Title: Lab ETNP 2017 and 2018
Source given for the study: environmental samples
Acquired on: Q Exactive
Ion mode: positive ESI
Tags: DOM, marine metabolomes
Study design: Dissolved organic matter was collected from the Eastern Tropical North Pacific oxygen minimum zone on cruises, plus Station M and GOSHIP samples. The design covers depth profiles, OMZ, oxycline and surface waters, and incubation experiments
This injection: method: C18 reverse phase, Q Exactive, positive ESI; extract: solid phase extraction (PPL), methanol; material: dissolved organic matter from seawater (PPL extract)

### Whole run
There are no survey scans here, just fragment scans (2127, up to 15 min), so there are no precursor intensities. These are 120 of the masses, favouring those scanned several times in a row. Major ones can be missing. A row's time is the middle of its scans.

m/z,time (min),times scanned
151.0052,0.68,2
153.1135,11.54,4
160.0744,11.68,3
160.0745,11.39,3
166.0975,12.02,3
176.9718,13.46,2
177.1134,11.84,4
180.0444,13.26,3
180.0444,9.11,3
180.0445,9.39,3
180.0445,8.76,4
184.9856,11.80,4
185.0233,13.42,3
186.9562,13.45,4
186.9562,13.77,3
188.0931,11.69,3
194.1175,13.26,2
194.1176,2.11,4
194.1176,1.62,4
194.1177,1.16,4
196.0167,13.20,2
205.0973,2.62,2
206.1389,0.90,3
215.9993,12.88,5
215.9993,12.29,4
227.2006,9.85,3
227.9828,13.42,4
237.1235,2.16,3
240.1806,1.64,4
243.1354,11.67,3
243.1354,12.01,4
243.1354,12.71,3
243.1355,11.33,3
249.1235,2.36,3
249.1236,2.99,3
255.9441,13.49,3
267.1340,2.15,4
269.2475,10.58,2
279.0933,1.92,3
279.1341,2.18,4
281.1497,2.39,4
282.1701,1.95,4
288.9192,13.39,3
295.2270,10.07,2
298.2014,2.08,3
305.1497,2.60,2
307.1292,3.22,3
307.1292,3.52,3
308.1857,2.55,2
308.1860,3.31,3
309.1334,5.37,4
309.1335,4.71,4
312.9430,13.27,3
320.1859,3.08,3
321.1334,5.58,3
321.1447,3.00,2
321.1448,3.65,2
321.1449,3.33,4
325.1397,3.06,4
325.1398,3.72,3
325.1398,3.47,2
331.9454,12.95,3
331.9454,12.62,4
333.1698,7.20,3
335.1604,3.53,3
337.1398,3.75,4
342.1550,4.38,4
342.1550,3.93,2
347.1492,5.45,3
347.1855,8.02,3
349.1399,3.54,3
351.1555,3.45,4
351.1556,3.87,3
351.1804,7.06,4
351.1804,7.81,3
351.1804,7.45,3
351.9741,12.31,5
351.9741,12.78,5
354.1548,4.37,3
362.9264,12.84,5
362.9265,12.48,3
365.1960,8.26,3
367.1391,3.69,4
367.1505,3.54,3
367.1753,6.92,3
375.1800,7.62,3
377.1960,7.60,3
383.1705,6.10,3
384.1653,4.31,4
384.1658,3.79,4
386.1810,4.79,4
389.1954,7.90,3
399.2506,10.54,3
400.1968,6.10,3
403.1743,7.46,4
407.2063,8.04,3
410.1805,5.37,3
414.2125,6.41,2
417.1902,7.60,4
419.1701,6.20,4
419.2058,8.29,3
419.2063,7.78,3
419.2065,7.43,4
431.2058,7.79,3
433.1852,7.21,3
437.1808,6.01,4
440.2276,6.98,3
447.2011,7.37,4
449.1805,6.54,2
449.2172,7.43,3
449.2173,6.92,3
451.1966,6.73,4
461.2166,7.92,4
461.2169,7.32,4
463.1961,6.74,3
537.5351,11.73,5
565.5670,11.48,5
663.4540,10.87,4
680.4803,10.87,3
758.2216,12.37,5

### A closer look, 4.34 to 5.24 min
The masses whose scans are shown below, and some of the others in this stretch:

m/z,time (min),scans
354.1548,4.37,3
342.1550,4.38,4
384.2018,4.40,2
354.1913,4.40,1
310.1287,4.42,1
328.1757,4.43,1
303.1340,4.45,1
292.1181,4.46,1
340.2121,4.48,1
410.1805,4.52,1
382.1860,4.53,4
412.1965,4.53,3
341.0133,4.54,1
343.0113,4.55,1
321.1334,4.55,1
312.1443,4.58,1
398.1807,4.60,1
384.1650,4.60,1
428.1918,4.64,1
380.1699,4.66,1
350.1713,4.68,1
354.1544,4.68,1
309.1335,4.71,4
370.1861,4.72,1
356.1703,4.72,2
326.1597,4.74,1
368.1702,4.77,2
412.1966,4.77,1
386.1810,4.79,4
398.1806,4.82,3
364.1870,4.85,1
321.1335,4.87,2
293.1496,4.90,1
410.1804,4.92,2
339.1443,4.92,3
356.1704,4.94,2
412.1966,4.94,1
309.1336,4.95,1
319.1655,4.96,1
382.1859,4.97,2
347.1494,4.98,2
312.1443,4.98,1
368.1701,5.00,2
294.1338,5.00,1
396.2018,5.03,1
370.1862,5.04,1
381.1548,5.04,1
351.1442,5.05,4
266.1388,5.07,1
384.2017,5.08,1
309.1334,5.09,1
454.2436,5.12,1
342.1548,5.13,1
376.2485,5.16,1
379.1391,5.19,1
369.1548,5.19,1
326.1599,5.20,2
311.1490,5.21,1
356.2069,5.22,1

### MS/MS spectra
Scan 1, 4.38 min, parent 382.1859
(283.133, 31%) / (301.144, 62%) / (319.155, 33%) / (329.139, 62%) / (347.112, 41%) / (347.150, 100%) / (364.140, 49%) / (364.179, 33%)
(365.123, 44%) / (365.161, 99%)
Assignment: Composition C19H28NO7+; not identified further. Estimated probability 1.00.
Fragment ions:
  365.161 C19H25O7+
  347.150 C19H23O6+
  329.139 C19H21O5+
  319.155 C18H23O5+
  301.144 C18H21O4+
  283.133 C18H19O3+

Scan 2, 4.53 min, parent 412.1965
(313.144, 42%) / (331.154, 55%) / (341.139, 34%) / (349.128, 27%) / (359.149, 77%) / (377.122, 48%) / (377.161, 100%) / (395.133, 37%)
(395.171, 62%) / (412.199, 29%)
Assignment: Composition C20H30NO8+; not identified further. Estimated probability 1.00.
Fragment ions:
  412.199 C20H30NO8+ (precursor)
  395.171 C20H27O8+
  377.161 C20H25O7+
  359.149 C20H23O6+
  349.128 C18H21O7+
  341.139 C20H21O5+
  331.154 C19H23O5+
  313.144 C19H21O4+

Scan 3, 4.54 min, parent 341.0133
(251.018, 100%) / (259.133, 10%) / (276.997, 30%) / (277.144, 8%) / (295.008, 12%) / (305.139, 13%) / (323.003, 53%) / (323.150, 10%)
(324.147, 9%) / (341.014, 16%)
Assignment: Ion formula probably C13H14BrN2O4+. Estimated probability 0.51.
Fragment ions:
  341.014 C13H14BrN2O4+ (precursor)
  323.003 C13H12BrN2O3+
  295.008 C12H12BrN2O2+
  276.997 C12H10BrN2O+
  251.018 C11H12BrN2+

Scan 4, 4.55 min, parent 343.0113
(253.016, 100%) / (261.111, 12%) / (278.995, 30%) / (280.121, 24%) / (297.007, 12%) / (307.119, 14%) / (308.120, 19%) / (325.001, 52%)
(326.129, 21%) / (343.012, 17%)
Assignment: Losses from the precursor: H2O to 325.001, CH2O2 + H2O to 278.995. Ranked ion formulas (unconfirmed): C13H14Cl2NaO5+, score 0.13. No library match.

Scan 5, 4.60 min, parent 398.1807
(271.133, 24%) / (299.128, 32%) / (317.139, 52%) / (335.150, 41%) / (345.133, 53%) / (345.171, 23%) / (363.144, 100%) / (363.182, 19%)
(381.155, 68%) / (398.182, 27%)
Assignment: Likely formula C19H24O8 ([M+NH4]+, ion C19H28NO8+). Estimated probability 0.99.
Fragment ions:
  398.182 C19H28NO8+ (precursor)
  381.155 C19H25O8+
  363.144 C19H23O7+
  345.133 C19H21O6+
  335.150 C18H23O6+
  317.139 C18H21O5+
  299.128 C18H19O4+
  271.133 C17H19O3+

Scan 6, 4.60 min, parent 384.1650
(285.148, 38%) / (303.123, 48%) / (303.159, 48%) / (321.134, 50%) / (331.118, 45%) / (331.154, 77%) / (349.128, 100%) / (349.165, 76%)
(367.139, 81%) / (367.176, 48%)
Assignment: Likely formula C18H22O8 ([M+NH4]+, ion C18H26NO8+). Estimated probability 0.96.
Fragment ions:
  367.139 C18H23O8+
  349.128 C18H21O7+
  331.118 C18H19O6+
  321.134 C17H21O6+
  303.123 C17H19O5+

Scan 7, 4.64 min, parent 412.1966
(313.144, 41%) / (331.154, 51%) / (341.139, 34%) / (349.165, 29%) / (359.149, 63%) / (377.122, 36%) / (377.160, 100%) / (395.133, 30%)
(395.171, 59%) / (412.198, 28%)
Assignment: Likely formula C20H26O8 ([M+NH4]+, ion C20H30NO8+). Estimated probability 0.93.
Fragment ions:
  412.198 C20H30NO8+ (precursor)
  395.171 C20H27O8+
  377.160 C20H25O7+
  359.149 C20H23O6+
  349.165 C19H25O6+
  341.139 C20H21O5+
  331.154 C19H23O5+
  313.144 C19H21O4+

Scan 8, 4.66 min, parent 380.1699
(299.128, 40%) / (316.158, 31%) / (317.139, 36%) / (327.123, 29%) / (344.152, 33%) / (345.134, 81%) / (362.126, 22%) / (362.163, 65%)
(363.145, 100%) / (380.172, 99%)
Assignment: Likely formula C19H22O7 ([M+NH4]+, ion C19H26NO7+). Estimated probability 0.94.
Fragment ions:
  380.172 C19H26NO7+ (precursor)
  363.145 C19H23O7+
  345.134 C19H21O6+
  327.123 C19H19O5+
  317.139 C18H21O5+
  299.128 C18H19O4+

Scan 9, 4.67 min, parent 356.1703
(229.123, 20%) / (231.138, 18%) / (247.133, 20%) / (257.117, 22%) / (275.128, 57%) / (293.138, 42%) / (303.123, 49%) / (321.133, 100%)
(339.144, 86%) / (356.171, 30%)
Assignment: Composition C17H26NO7+; not identified further. Estimated probability 1.00.
Fragment ions:
  356.171 C17H26NO7+ (precursor)
  339.144 C17H23O7+
  321.133 C17H21O6+
  303.123 C17H19O5+
  293.138 C16H21O5+
  275.128 C16H19O4+
  257.117 C16H17O3+
  247.133 C15H19O3+
  231.138 C15H19O2+
  229.123 C15H17O2+

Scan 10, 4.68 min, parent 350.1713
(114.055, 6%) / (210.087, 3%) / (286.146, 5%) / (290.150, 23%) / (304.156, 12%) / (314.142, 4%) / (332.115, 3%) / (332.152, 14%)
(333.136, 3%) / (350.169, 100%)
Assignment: Losses from the precursor: C2H4O2 to 290.150. Small ions: 114.055 C5H8NO2+. No formula scored well. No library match.

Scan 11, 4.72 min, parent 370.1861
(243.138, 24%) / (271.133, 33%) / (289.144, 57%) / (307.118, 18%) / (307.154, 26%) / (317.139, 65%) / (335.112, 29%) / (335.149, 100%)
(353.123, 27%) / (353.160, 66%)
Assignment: Likely formula C18H24O7 ([M+NH4]+, ion C18H28NO7+). Estimated probability 0.98.
Fragment ions:
  353.160 C18H25O7+
  335.149 C18H23O6+
  317.139 C18H21O5+
  307.154 C17H23O5+
  307.118 C16H19O6+
  289.144 C17H21O4+
  271.133 C17H19O3+
  243.138 C16H19O2+

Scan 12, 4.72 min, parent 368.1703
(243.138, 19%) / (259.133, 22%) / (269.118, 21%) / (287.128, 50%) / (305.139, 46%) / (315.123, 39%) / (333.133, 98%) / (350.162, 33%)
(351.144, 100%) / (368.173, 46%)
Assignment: Composition C18H26NO7+; not identified further. Estimated probability 1.00.
Fragment ions:
  368.173 C18H26NO7+ (precursor)
  351.144 C18H23O7+
  333.133 C18H21O6+
  315.123 C18H19O5+
  305.139 C17H21O5+
  287.128 C17H19O4+
  269.118 C17H17O3+
  259.133 C16H19O3+
  243.138 C16H19O2+

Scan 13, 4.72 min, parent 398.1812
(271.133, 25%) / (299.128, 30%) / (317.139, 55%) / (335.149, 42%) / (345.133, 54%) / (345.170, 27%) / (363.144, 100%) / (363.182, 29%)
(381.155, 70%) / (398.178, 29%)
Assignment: Composition C19H28NO8+; not identified further. Estimated probability 1.00.
Fragment ions:
  398.178 C19H28NO8+ (precursor)
  381.155 C19H25O8+
  363.144 C19H23O7+
  345.133 C19H21O6+
  335.149 C18H23O6+
  317.139 C18H21O5+
  299.128 C18H19O4+
  271.133 C17H19O3+

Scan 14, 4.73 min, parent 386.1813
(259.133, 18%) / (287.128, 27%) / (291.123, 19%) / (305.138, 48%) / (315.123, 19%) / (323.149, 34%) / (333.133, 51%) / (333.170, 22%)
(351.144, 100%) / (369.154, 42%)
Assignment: Likely formula C18H24O8 ([M+NH4]+, ion C18H28NO8+). Estimated probability 0.98.
Fragment ions:
  369.154 C18H25O8+
  351.144 C18H23O7+
  333.133 C18H21O6+
  323.149 C17H23O6+
  315.123 C18H19O5+
  305.138 C17H21O5+
  291.123 C16H19O5+
  287.128 C17H19O4+
  259.133 C16H19O3+

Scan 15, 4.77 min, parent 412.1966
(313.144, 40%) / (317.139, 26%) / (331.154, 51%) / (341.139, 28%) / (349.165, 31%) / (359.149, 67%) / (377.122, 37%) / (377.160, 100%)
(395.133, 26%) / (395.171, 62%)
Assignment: Likely formula C20H26O8 ([M+NH4]+, ion C20H30NO8+). Estimated probability 0.95.
Fragment ions:
  395.171 C20H27O8+
  377.160 C20H25O7+
  359.149 C20H23O6+
  349.165 C19H25O6+
  341.139 C20H21O5+
  331.154 C19H23O5+
  317.139 C18H21O5+
  313.144 C19H21O4+

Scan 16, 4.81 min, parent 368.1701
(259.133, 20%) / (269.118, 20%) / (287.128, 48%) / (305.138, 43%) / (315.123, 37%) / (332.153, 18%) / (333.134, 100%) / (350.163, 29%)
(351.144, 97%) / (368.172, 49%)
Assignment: Composition C18H26NO7+; not identified further. Estimated probability 1.00.
Fragment ions:
  368.172 C18H26NO7+ (precursor)
  351.144 C18H23O7+
  333.134 C18H21O6+
  315.123 C18H19O5+
  305.138 C17H21O5+
  287.128 C17H19O4+
  269.118 C17H17O3+
  259.133 C16H19O3+

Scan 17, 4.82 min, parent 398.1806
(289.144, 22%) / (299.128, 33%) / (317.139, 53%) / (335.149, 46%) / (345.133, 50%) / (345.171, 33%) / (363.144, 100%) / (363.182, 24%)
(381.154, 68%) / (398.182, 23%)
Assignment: Likely formula C19H24O8 ([M+NH4]+, ion C19H28NO8+). Estimated probability 0.98.
Fragment ions:
  398.182 C19H28NO8+ (precursor)
  381.154 C19H25O8+
  363.144 C19H23O7+
  345.133 C19H21O6+
  335.149 C18H23O6+
  317.139 C18H21O5+
  299.128 C18H19O4+
  289.144 C17H21O4+

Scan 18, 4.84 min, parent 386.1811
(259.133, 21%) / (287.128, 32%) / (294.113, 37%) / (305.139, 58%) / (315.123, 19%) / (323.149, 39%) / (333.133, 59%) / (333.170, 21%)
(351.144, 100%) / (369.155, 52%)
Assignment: Likely formula C18H24O8 ([M+NH4]+, ion C18H28NO8+). Estimated probability 0.99.
Fragment ions:
  369.155 C18H25O8+
  351.144 C18H23O7+
  333.133 C18H21O6+
  323.149 C17H23O6+
  315.123 C18H19O5+
  305.139 C17H21O5+
  287.128 C17H19O4+
  259.133 C16H19O3+

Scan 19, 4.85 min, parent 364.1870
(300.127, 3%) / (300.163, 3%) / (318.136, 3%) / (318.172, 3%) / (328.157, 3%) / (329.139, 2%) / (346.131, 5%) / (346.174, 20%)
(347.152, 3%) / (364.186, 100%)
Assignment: No formula scored well. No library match.

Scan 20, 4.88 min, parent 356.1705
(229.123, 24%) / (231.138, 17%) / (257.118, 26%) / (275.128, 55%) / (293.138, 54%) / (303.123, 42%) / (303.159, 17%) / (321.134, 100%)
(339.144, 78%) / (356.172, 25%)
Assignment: Likely formula C17H22O7 ([M+NH4]+, ion C17H26NO7+). Estimated probability 0.97.
Fragment ions:
  356.172 C17H26NO7+ (precursor)
  339.144 C17H23O7+
  321.134 C17H21O6+
  303.123 C17H19O5+
  293.138 C16H21O5+
  275.128 C16H19O4+
  257.118 C16H17O3+
  231.138 C15H19O2+
  229.123 C15H17O2+

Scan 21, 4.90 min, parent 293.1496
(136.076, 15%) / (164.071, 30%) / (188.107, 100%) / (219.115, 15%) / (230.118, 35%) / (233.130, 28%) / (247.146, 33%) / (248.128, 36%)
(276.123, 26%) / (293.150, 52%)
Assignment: Composition C15H21N2O4+; not identified further. Estimated probability 0.99.
Fragment ions:
  293.150 C15H21N2O4+ (precursor)
  276.123 C15H18NO4+
  248.128 C14H18NO3+
  230.118 C14H16NO2+
  188.107 C12H14NO+
  164.071 C9H10NO2+
  136.076 C8H10NO+
Structure candidates for C15H20N2O4 [M+H]+, most likely first:
  Bripiodionen, CC(C)C1OC(=C2C(=O)C(CC(N)=O)N=C2O)C=CC1C: 8%
  Epiderstatin, CC1CC(C)C(O)=NC1=CC(=O)CC1CC(=O)N=C(O)C1: 7%
  not listed: 85%

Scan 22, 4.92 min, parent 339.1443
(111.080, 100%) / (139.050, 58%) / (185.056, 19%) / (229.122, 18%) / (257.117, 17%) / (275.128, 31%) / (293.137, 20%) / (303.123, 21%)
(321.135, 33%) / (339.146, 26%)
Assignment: Likely formula C17H22O7 ([M+H]+, ion C17H23O7+). Estimated probability 0.92.
Fragment ions:
  339.146 C17H23O7+ (precursor)
  303.123 C17H19O5+
  275.128 C16H19O4+
  257.117 C16H17O3+
  229.122 C15H17O2+
  111.080 C7H11O+

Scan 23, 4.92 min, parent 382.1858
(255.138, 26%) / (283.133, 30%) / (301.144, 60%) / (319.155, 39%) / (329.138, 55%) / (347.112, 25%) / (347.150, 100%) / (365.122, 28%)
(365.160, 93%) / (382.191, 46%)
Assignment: Composition C19H28NO7+; not identified further. Estimated probability 1.00.
Fragment ions:
  365.160 C19H25O7+
  347.150 C19H23O6+
  329.138 C19H21O5+
  319.155 C18H23O5+
  301.144 C18H21O4+
  283.133 C18H19O3+
  255.138 C17H19O2+

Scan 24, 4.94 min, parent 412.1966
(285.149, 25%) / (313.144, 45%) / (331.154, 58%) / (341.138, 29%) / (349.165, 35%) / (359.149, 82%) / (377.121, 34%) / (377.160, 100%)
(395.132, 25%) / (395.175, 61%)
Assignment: Likely formula C20H26O8 ([M+NH4]+, ion C20H30NO8+). Estimated probability 0.98.
Fragment ions:
  377.160 C20H25O7+
  359.149 C20H23O6+
  349.165 C19H25O6+
  341.138 C20H21O5+
  331.154 C19H23O5+
  313.144 C19H21O4+
  285.149 C18H21O3+

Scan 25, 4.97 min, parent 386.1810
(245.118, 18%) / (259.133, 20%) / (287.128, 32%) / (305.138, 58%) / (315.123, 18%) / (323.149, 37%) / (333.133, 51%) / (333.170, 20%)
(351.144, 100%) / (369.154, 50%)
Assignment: Likely formula C18H24O8 ([M+NH4]+, ion C18H28NO8+). Estimated probability 0.99.
Fragment ions:
  369.154 C18H25O8+
  351.144 C18H23O7+
  333.133 C18H21O6+
  323.149 C17H23O6+
  315.123 C18H19O5+
  305.138 C17H21O5+
  287.128 C17H19O4+
  259.133 C16H19O3+
  245.118 C15H17O3+

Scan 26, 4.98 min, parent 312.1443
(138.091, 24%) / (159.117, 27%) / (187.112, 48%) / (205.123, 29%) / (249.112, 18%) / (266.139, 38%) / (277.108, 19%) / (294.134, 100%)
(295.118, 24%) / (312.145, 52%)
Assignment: Likely formula C15H21NO6 ([M+H]+, ion C15H22NO6+). Estimated probability 0.71.
Fragment ions:
  312.145 C15H22NO6+ (precursor)
  295.118 C15H19O6+
  294.134 C15H20NO5+
  277.108 C15H17O5+
  266.139 C14H20NO4+
  249.112 C14H17O4+
  205.123 C13H17O2+
  187.112 C13H15O+
  159.117 C12H15+
  138.091 C8H12NO+

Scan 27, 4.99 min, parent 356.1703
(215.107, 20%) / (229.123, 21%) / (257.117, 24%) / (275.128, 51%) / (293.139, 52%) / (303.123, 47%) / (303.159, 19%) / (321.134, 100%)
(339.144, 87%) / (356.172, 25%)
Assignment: Composition C17H26NO7+; not identified further. Estimated probability 1.00.
Fragment ions:
  356.172 C17H26NO7+ (precursor)
  339.144 C17H23O7+
  321.134 C17H21O6+
  303.123 C17H19O5+
  293.139 C16H21O5+
  275.128 C16H19O4+
  257.117 C16H17O3+
  229.123 C15H17O2+
  215.107 C14H15O2+

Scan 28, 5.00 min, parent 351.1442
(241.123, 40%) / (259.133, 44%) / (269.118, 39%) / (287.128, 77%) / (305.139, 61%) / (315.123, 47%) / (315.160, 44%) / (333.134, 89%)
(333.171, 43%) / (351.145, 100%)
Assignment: Composition C18H23O7+; not identified further. Estimated probability 1.00.
Fragment ions:
  351.145 C18H23O7+ (precursor)
  333.134 C18H21O6+
  315.123 C18H19O5+
  305.139 C17H21O5+
  287.128 C17H19O4+
  269.118 C17H17O3+
  259.133 C16H19O3+
  241.123 C16H17O2+

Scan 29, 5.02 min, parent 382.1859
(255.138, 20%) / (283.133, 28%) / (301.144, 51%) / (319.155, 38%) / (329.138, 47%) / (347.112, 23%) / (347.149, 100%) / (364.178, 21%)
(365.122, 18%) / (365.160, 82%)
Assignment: Composition C19H28NO7+; not identified further. Estimated probability 1.00.
Fragment ions:
  365.160 C19H25O7+
  347.149 C19H23O6+
  329.138 C19H21O5+
  319.155 C18H23O5+
  301.144 C18H21O4+
  283.133 C18H19O3+
  255.138 C17H19O2+

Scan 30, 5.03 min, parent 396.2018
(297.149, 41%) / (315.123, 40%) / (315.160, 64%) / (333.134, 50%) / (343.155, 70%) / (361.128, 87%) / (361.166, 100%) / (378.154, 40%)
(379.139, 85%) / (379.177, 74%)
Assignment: Likely formula C20H26O7 ([M+NH4]+, ion C20H30NO7+). Estimated probability 0.97.
Fragment ions:
  379.177 C20H27O7+
  361.166 C20H25O6+
  343.155 C20H23O5+
  333.134 C18H21O6+
  315.160 C19H23O4+
  315.123 C18H19O5+
  297.149 C19H21O3+

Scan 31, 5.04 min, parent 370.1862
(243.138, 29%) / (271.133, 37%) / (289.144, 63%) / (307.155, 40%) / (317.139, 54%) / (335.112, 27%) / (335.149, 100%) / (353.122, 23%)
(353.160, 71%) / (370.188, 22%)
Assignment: Likely formula C18H24O7 ([M+NH4]+, ion C18H28NO7+). Estimated probability 0.98.
Fragment ions:
  370.188 C18H28NO7+ (precursor)
  353.160 C18H25O7+
  335.149 C18H23O6+
  317.139 C18H21O5+
  307.155 C17H23O5+
  289.144 C17H21O4+
  271.133 C17H19O3+
  243.138 C16H19O2+

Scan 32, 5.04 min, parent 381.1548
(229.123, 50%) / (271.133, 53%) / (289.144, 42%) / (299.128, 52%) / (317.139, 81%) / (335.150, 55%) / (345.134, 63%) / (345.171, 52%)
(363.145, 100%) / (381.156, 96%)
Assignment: Composition C19H25O8+; not identified further. Estimated probability 1.00.
Fragment ions:
  381.156 C19H25O8+ (precursor)
  363.145 C19H23O7+
  345.134 C19H21O6+
  335.150 C18H23O6+
  317.139 C18H21O5+
  299.128 C18H19O4+
  289.144 C17H21O4+
  271.133 C17H19O3+
  229.123 C15H17O2+

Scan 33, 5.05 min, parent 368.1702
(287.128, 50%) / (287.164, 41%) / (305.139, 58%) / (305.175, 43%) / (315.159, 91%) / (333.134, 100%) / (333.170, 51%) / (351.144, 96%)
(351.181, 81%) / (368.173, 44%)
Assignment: Likely formula C18H22O7 ([M+NH4]+, ion C18H26NO7+). Estimated probability 0.98.
Fragment ions:
  368.173 C18H26NO7+ (precursor)
  351.144 C18H23O7+
  333.134 C18H21O6+
  305.139 C17H21O5+
  287.128 C17H19O4+

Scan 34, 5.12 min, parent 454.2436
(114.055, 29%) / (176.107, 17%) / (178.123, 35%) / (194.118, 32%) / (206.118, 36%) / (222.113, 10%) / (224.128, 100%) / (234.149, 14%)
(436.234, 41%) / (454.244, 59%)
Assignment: Composition C23H36NO8+; not identified further. Estimated probability 0.93.
Fragment ions:
  454.244 C23H36NO8+ (precursor)
  436.234 C23H34NO7+
  234.149 C14H20NO2+
  224.128 C12H18NO3+
  222.113 C12H16NO3+
  206.118 C12H16NO2+
  194.118 C11H16NO2+
  178.123 C11H16NO+
  176.107 C11H14NO+
  114.055 C5H8NO2+

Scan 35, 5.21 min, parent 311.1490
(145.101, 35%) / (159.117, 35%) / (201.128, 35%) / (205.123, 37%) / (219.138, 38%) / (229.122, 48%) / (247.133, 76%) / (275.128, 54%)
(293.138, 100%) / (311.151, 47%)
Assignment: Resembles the [M+H]+ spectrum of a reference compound (CC1C(=O)OC2C1CCC1(C)C(=O)C(=O)C(O)C(C)C21, m/z 281.1384); the precursor differs by +CH2O. Likely C16H22O6, observed as [M+H]+. The formula is firmer than the structure.
Fragment ions:
  311.151 C16H23O6+ (precursor)
  293.138 C16H21O5+
  275.128 C16H19O4+
  247.133 C15H19O3+
  229.122 C15H17O2+
  219.138 C14H19O2+
  205.123 C13H17O2+
  201.128 C14H17O+
  145.101 C11H13+

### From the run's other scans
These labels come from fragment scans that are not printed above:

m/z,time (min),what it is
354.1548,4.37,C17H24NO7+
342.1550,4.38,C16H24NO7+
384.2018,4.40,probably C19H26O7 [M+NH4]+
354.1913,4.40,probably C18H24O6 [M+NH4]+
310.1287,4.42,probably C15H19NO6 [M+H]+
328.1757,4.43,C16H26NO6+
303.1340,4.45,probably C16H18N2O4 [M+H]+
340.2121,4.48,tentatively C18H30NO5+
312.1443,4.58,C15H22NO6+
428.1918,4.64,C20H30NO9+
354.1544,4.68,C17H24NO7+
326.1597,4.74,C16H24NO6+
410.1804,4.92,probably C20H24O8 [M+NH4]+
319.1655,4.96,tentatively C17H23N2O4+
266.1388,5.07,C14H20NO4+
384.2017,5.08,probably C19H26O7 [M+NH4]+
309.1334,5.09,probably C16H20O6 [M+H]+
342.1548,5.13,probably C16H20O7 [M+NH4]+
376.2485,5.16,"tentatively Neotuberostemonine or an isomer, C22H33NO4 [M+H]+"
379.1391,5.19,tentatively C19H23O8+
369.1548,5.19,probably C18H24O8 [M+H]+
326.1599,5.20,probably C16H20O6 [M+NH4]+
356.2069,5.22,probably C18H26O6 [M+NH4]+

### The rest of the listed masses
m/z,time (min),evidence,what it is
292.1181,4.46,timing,probably [M+H-H2O]+ of the molecule that gives 310.1287 (C15H19NO6)
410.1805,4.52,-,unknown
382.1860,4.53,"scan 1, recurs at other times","C19H28NO7+ (perhaps background, or a peak's tail)"
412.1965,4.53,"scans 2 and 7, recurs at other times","probably C20H26O8 [M+NH4]+ (perhaps background, or a peak's tail)"
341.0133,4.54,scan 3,tentatively C13H14BrN2O4+
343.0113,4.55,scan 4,unknown
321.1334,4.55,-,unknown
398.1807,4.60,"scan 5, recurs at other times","probably C19H24O8 [M+NH4]+ (perhaps background, or a peak's tail)"
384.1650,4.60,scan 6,probably C18H22O8 [M+NH4]+
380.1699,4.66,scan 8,probably C19H22O7 [M+NH4]+
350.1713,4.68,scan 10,unknown
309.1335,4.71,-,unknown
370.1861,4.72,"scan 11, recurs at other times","probably C18H24O7 [M+NH4]+ (perhaps background, or a peak's tail)"
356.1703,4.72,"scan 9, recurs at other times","C17H26NO7+ (perhaps background, or a peak's tail)"
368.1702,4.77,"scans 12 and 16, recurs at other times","C18H26NO7+ (perhaps background, or a peak's tail)"
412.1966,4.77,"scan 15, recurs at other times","probably C20H26O8 [M+NH4]+ (perhaps background, or a peak's tail)"
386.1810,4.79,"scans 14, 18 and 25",probably C18H24O8 [M+NH4]+
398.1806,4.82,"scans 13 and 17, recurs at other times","probably C19H24O8 [M+NH4]+ (perhaps background, or a peak's tail)"
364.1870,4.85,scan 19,unknown
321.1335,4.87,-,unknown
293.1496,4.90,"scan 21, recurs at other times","C15H21N2O4+ (perhaps background, or a peak's tail)"
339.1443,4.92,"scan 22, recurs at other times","probably C17H22O7 [M+H]+ (perhaps background, or a peak's tail)"
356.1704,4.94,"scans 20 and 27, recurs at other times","probably C17H22O7 [M+NH4]+ (perhaps background, or a peak's tail)"
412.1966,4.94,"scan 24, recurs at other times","probably C20H26O8 [M+NH4]+ (perhaps background, or a peak's tail)"
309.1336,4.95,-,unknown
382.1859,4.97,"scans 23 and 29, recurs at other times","C19H28NO7+ (perhaps background, or a peak's tail)"
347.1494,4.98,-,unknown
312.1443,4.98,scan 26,probably C15H21NO6 [M+H]+
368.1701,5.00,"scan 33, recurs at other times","probably C18H22O7 [M+NH4]+ (perhaps background, or a peak's tail)"
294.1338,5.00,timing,probably [M+H-H2O]+ of the molecule that gives 312.1443 (C15H21NO6)
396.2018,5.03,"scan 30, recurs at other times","probably C20H26O7 [M+NH4]+ (perhaps background, or a peak's tail)"
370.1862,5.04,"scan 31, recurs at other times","probably C18H24O7 [M+NH4]+ (perhaps background, or a peak's tail)"
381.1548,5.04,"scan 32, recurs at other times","C19H25O8+ (perhaps background, or a peak's tail)"
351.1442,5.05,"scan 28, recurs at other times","C18H23O7+ (perhaps background, or a peak's tail)"
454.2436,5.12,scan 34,C23H36NO8+
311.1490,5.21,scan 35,probably C16H22O6 [M+H]+

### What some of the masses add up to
- At 4.42 min, 2 masses probably come from one molecule, C15H19NO6: 310.1287 [M+H]+ and 292.1181 [M+H-H2O]+.
- At 4.98 min, 2 masses probably come from one molecule, C15H21NO6: 312.1443 [M+H]+ and 294.1338 [M+H-H2O]+.